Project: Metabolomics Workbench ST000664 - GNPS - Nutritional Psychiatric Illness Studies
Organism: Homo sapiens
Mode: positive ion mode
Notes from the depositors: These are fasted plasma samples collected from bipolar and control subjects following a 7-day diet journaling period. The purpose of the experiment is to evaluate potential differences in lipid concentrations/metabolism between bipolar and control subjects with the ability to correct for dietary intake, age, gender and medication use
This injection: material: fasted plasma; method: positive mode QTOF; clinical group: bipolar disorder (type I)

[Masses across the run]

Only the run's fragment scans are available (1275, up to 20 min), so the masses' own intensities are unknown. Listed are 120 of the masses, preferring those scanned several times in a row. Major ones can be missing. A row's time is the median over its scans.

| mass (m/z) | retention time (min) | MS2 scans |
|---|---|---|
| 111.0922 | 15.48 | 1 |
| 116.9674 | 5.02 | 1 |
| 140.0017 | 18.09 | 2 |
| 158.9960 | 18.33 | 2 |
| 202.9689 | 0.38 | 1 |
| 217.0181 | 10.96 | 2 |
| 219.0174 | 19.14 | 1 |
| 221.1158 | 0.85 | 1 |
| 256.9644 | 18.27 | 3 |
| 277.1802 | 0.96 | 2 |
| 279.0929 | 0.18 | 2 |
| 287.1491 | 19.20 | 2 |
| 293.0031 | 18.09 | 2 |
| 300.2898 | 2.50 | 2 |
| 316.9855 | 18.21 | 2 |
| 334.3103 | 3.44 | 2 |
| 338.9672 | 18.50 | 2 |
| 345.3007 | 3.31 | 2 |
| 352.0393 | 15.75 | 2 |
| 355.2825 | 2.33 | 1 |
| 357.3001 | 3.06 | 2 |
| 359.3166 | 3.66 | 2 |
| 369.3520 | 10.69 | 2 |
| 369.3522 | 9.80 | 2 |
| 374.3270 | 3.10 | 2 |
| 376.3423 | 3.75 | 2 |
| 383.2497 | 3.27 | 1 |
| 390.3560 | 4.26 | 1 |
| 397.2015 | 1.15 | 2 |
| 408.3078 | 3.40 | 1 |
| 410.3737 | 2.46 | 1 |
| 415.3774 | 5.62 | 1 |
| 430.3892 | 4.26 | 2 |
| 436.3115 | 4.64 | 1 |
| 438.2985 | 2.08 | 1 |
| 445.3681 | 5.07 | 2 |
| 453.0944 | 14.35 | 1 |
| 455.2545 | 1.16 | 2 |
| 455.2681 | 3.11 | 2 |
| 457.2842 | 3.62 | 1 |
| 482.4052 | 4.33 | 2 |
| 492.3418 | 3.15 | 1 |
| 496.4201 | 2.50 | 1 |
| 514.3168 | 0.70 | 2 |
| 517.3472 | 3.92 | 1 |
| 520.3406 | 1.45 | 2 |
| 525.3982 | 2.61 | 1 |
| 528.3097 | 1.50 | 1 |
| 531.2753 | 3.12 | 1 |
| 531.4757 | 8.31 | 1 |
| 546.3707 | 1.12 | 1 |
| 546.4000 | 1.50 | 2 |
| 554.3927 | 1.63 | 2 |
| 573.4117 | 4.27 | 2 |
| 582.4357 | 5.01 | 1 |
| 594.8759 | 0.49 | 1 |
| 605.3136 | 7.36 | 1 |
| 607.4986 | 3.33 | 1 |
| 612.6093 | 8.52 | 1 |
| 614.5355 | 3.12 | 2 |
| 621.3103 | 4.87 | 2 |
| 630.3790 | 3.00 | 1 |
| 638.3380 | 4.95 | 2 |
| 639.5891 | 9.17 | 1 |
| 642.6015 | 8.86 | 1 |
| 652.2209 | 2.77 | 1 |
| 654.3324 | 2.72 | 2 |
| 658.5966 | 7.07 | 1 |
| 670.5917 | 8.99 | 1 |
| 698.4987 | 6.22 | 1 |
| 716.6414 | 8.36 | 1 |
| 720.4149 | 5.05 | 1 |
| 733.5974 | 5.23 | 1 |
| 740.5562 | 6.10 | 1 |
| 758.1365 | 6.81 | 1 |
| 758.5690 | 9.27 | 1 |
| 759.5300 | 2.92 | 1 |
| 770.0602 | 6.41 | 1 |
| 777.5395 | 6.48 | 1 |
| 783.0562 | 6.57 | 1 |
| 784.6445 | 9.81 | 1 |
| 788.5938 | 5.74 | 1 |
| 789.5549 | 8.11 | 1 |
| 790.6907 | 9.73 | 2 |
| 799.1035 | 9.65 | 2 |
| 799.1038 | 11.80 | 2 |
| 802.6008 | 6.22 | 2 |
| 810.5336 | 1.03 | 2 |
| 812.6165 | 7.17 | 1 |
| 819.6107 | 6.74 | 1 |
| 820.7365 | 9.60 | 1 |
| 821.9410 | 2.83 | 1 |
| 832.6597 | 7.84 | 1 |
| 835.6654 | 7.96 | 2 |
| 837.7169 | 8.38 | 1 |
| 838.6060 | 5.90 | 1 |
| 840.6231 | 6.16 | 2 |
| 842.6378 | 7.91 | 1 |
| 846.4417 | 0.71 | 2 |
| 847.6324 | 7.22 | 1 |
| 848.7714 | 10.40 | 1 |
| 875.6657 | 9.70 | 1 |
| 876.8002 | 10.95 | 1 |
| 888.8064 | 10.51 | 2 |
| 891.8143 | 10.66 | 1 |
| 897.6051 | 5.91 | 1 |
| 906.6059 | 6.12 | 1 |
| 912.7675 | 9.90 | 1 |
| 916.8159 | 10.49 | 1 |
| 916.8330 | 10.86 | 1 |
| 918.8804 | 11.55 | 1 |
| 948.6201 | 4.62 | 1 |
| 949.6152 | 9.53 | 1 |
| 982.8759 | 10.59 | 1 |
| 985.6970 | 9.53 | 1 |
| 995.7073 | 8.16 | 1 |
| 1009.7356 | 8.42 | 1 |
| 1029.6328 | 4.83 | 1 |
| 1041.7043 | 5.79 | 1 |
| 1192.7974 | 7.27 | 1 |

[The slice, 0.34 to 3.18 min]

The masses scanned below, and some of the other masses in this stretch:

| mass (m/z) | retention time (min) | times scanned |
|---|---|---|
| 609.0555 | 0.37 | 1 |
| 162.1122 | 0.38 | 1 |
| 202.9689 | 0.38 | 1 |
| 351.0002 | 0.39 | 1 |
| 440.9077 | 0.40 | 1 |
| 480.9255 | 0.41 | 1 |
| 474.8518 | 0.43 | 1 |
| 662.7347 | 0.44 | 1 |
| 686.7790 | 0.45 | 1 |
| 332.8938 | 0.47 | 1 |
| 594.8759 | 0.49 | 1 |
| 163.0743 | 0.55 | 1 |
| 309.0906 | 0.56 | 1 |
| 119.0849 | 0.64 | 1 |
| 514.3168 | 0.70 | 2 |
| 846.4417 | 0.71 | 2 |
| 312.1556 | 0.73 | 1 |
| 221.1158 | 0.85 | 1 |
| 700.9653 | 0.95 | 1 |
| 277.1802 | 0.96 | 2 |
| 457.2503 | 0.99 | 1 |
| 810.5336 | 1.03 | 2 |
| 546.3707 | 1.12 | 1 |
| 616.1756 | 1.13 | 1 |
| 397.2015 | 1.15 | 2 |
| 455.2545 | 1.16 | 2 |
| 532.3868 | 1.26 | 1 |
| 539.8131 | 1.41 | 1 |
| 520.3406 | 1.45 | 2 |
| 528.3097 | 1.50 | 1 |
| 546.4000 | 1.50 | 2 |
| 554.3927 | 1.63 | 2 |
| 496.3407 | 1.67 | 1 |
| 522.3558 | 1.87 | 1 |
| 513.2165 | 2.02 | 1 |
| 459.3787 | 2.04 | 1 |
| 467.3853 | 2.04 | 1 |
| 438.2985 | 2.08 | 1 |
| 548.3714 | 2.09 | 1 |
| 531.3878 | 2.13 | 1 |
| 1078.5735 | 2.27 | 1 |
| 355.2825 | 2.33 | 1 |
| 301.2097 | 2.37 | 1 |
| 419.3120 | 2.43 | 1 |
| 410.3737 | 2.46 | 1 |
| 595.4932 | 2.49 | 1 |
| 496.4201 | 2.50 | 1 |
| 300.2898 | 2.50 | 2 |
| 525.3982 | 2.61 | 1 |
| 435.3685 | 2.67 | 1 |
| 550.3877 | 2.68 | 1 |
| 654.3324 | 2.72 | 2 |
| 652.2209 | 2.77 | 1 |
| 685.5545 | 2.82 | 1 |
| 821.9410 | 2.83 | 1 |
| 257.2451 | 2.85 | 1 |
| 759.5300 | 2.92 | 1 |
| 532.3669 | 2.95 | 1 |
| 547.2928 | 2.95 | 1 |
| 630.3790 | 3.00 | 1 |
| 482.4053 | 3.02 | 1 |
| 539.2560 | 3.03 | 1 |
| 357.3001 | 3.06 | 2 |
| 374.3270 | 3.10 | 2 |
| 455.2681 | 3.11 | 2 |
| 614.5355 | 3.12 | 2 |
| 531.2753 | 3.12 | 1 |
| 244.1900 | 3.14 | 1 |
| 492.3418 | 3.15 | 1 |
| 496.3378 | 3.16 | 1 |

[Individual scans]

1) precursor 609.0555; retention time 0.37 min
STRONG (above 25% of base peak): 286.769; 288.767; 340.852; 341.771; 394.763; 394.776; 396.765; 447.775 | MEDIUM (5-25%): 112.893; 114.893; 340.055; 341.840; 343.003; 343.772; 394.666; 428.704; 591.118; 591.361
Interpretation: Likely inorganic or metal-containing ion. A better scan would help confirm this. (p = 0.75)

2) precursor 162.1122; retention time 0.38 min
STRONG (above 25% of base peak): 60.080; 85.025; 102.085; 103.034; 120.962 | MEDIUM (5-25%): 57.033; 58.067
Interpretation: Fragments with one fitting formula: 60.080 C3H10N+, 57.033 C3H5O+. No formula scored well. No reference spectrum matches.

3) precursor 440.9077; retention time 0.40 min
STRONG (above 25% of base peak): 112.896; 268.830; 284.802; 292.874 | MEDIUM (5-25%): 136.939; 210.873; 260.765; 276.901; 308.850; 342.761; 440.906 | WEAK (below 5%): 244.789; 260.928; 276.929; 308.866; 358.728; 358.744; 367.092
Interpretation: Likely inorganic or metal-containing ion. (p = 0.80)

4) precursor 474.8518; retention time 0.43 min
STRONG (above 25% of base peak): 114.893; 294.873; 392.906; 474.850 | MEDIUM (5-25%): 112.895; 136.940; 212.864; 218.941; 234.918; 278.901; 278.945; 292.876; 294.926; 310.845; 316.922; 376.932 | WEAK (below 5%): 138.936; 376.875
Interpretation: Likely inorganic or metal-containing ion. (p = 0.80)

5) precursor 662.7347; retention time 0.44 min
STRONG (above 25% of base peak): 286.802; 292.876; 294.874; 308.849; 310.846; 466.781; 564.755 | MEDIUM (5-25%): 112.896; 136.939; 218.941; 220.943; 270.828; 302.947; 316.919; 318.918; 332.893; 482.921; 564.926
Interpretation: Likely inorganic or metal-containing ion. (p = 0.80)

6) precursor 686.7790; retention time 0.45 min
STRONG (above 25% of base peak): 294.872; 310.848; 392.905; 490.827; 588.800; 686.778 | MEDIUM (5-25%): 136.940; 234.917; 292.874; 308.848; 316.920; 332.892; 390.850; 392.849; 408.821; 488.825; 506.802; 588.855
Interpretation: Likely inorganic or metal-containing ion. (p = 0.80)

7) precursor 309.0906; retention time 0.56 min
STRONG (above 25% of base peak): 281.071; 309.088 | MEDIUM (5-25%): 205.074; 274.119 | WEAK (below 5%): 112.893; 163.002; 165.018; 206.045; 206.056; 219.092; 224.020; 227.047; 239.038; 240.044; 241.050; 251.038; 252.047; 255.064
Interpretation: Formula candidates: C14H17N2O4S+ 0.35. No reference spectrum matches.

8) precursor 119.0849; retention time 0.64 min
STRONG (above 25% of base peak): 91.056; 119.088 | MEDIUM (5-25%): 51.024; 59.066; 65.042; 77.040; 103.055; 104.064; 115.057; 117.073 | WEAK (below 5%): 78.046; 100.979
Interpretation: Fragments with one fitting formula: 103.055 C8H7+, 51.024 C4H3+. No formula scored well. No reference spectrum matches.

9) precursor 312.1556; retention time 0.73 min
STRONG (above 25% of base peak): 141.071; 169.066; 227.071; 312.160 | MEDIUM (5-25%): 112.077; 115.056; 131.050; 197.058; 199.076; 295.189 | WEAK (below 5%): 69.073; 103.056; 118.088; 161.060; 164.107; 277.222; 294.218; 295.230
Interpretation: Fragments with one fitting formula: 141.071 C11H9+, 112.077 C6H10NO+. Formula candidates: C14H22N3O5+ 0.37. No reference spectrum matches.

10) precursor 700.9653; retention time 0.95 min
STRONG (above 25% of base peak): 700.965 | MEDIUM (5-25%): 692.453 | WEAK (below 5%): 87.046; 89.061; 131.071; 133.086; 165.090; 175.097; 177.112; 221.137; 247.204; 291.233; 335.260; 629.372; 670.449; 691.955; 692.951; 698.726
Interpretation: Fragments with one fitting formula: 131.071 C6H11O3+. No formula scored well. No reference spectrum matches.

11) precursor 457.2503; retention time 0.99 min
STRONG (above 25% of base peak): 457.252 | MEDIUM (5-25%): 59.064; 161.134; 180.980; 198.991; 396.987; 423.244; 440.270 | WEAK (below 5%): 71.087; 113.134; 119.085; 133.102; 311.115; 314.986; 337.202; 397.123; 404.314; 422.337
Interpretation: Fragments with one fitting formula: 133.102 C10H13+, 71.087 C5H11+. No formula scored well. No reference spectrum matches.

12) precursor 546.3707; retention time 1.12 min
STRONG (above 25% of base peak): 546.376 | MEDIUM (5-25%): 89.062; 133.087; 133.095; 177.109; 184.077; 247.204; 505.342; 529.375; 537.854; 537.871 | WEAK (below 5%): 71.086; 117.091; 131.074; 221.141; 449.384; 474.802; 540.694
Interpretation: Fragments with one fitting formula: 133.087 C6H13O3+, 71.086 C5H11+. Commonly read as 133.087 (polyethylene glycol unit), though other structures fit. No formula scored well. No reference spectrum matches.

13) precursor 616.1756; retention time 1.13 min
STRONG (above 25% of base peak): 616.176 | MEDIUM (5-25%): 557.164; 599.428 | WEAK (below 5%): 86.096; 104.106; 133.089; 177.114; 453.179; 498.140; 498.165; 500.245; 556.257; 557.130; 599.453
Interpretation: Fragments with one fitting formula: 104.106 C5H14NO+, 86.096 C5H12N+. No formula scored well. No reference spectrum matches.

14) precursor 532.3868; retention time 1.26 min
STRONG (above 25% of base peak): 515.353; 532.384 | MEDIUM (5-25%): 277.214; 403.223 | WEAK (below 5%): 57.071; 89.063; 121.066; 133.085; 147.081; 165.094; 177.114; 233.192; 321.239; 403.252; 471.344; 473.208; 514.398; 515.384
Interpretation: Composition C28H54NO8+; not identified further. A better scan would help confirm this.

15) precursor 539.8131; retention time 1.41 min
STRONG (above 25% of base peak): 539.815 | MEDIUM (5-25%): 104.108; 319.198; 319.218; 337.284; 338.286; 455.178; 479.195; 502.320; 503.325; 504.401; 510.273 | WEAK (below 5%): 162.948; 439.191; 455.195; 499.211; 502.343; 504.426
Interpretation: No formula scored well. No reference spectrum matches.

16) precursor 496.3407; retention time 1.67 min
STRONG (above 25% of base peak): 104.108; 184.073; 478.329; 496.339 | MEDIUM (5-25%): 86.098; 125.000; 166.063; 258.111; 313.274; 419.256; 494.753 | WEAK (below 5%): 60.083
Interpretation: LPC 16:0, C24H50NO7P, [M+H]+; lysophosphatidylcholine by its class-specific fragments. Branching and the place of the chain on the backbone are not determined.
Annotated peaks:
m/z 496.339 C24H51NO7P+ (precursor)
m/z 478.329 C24H49NO6P+ loss of H2O
m/z 419.256 C21H40O6P+
m/z 313.274 C19H37O3+ loss of C5H14NO4P
m/z 258.111 C8H21NO6P+
m/z 184.073 C5H15NO4P+
m/z 166.063 C5H13NO3P+
m/z 125.000 C2H6O4P+
m/z 104.108 C5H14NO+

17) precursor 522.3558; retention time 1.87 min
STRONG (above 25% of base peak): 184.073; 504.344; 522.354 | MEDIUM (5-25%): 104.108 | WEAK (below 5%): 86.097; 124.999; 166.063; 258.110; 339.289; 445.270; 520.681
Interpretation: [M+H]+ of LPC 18:1, C26H52NO7P (rule-based lipid annotation).
Annotated peaks:
m/z 522.354 C26H53NO7P+ (precursor)
m/z 504.344 C26H51NO6P+ loss of H2O
m/z 339.289 C21H39O3+ loss of C5H14NO4P
m/z 184.073 C5H15NO4P+
m/z 124.999 C2H6O4P+
m/z 104.108 C5H14NO+
m/z 86.097 C5H12N+

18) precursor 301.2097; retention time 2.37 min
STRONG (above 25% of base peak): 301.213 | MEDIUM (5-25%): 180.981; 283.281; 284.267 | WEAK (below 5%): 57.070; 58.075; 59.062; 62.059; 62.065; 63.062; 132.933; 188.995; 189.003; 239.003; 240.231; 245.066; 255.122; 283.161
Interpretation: Fragments with one fitting formula: 62.059 C2H8NO+, 57.070 C4H9+. No formula scored well. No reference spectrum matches.

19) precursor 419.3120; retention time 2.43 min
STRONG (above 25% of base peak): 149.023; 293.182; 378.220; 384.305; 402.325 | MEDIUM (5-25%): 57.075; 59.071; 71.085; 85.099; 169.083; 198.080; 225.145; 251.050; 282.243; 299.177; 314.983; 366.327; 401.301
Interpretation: Losses from the precursor: H2O to 401.301. Fragments with one fitting formula: 71.085 C5H11+. No formula scored well. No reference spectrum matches.

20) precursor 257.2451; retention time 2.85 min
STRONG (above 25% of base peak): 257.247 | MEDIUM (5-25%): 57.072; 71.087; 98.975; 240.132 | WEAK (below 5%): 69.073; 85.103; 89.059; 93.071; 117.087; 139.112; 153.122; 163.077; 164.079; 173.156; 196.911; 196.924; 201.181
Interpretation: Fragments with one fitting formula: 89.059 C4H9O2+. Commonly read as 89.059 (polyethylene glycol unit), though other structures fit. No formula scored well. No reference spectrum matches.

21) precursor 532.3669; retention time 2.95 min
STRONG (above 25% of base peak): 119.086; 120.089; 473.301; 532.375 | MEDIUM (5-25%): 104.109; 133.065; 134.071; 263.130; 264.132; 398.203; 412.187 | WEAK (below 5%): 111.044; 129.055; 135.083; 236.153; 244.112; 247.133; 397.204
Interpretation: Fragments with one fitting formula: 134.071 C7H8N3+, 119.086 C9H11+. No formula scored well. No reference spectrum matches.

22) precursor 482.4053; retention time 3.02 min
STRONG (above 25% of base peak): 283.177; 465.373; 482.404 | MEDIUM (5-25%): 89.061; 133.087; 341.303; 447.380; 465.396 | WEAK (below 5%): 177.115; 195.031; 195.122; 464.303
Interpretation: Likely formula C25H52O7 ([M+NH4]+, ion C25H56NO7+). A better scan would help confirm this. (p = 0.89).
Annotated peaks:
m/z 482.404 C25H56NO7+ (precursor)
m/z 283.177 C12H27O7+ loss of C13H29N
m/z 195.122 C8H19O5+
Ranked candidates for C25H52O7 [M+NH4]+:
CCCCCCCCCCCCCOCCOCCOCCOCCOCCOCCO 0.21
CCCCCCCCCCCC(C)OCCOCCOCCOCCOCCOCCO (in silico) 0.07
none of these 0.72

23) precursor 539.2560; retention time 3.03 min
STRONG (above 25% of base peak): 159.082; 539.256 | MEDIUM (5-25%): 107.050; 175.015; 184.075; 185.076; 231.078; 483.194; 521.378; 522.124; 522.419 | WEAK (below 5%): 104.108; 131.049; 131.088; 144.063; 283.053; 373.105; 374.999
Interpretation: Losses from the precursor: C4H8 to 483.194. Fragments with one fitting formula: 107.050 C7H7O+, 104.108 C5H14NO+. No formula scored well. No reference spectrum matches.

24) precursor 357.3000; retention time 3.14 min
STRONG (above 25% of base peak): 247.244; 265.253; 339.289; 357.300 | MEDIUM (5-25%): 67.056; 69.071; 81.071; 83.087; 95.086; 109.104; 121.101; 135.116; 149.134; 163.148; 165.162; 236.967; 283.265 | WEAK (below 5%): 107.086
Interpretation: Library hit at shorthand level: MG 18:1 | C21H40O4 | [M+H]+. The chain is known only by its carbons and double bonds. Class: monoacylglycerol.
Annotated peaks:
m/z 357.300 C21H41O4+ (precursor)
m/z 339.289 C21H39O3+ loss of H2O
m/z 283.265 C18H35O2+ loss of C3H6O2
m/z 265.253 C18H33O+ loss of C3H8O3
m/z 247.244 C18H31+
m/z 163.148 C12H19+
m/z 149.134 C11H17+
m/z 135.116 C10H15+
m/z 121.101 C9H13+
m/z 107.086 C8H11+
m/z 95.086 C7H11+
m/z 81.071 C6H9+

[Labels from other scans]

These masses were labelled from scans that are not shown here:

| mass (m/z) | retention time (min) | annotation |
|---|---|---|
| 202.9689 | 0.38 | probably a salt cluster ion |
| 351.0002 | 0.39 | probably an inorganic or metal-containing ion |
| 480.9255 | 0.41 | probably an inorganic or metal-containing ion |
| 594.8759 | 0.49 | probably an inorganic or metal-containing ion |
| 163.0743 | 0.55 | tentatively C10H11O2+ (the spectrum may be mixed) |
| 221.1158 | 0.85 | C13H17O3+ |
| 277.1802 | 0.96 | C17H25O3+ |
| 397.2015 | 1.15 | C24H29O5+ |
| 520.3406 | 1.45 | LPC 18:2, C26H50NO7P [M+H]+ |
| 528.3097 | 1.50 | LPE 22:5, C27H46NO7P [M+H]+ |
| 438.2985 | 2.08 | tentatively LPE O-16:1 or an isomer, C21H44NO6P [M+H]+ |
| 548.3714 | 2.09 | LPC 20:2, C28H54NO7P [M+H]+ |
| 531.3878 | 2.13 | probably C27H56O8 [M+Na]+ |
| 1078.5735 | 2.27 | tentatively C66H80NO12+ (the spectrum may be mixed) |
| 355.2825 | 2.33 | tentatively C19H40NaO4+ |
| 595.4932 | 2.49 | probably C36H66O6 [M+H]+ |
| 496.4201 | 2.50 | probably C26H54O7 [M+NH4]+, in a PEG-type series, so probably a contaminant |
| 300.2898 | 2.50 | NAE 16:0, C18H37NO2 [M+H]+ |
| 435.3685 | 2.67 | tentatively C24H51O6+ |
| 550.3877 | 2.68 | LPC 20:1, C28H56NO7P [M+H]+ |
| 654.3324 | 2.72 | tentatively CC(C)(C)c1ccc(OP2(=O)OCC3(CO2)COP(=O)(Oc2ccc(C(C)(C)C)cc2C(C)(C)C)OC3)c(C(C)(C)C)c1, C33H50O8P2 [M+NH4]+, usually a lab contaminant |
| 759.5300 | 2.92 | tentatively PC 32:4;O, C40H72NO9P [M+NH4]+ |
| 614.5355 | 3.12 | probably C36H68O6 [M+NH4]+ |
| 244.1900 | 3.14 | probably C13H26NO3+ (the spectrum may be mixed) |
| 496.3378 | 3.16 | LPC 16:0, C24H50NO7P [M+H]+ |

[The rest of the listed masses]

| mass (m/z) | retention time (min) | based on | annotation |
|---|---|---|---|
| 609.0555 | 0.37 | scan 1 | probably an inorganic or metal-containing ion |
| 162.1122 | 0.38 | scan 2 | unlabelled |
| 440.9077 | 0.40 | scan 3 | probably an inorganic or metal-containing ion |
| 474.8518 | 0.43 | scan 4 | probably an inorganic or metal-containing ion |
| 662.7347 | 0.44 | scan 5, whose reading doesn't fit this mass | unlabelled |
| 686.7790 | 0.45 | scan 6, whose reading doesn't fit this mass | unlabelled |
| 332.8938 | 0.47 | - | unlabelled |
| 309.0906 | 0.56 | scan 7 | unlabelled |
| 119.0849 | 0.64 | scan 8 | unlabelled |
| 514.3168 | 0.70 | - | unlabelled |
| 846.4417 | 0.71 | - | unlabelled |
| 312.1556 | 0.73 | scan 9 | unlabelled |
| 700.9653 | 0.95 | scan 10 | unlabelled |
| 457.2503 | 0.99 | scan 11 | unlabelled |
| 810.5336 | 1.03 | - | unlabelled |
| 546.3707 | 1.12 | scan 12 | unlabelled |
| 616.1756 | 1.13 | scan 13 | unlabelled |
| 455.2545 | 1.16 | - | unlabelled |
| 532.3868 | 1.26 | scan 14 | probably C28H54NO8+ |
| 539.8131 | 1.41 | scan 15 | unlabelled |
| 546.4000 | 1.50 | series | likely a PEG-type polymer or detergent, in a series with steps of C2H4O |
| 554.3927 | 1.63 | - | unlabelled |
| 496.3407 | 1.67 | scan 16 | LPC 16:0, C24H50NO7P [M+H]+ |
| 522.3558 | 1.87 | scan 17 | LPC 18:1, C26H52NO7P [M+H]+ |
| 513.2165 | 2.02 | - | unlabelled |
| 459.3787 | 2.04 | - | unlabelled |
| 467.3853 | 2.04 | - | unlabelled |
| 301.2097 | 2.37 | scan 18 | unlabelled |
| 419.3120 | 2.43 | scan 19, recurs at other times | unlabelled (perhaps background, or a peak's tail) |
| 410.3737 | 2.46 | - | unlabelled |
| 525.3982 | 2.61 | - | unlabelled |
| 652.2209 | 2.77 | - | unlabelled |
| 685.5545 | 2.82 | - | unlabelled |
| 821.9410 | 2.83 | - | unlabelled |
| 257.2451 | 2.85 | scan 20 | unlabelled |
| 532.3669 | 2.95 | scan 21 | unlabelled |
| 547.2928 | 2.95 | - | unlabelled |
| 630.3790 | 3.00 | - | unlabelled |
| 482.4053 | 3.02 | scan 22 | probably C25H52O7 [M+NH4]+ |
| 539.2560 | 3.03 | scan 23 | unlabelled |
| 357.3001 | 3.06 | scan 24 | putatively MG 18:1, C21H40O4 [M+H]+ |
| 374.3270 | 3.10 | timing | probably [M+NH4]+ of the molecule that gives 357.3001 (putatively MG 18:1) |
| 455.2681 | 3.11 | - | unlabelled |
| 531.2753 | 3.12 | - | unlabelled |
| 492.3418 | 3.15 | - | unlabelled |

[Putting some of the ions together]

- At 3.06 min, 2 masses probably come from one molecule, putatively MG 18:1 (C21H40O4): 357.3001 [M+H]+ and 374.3270 [M+NH4]+.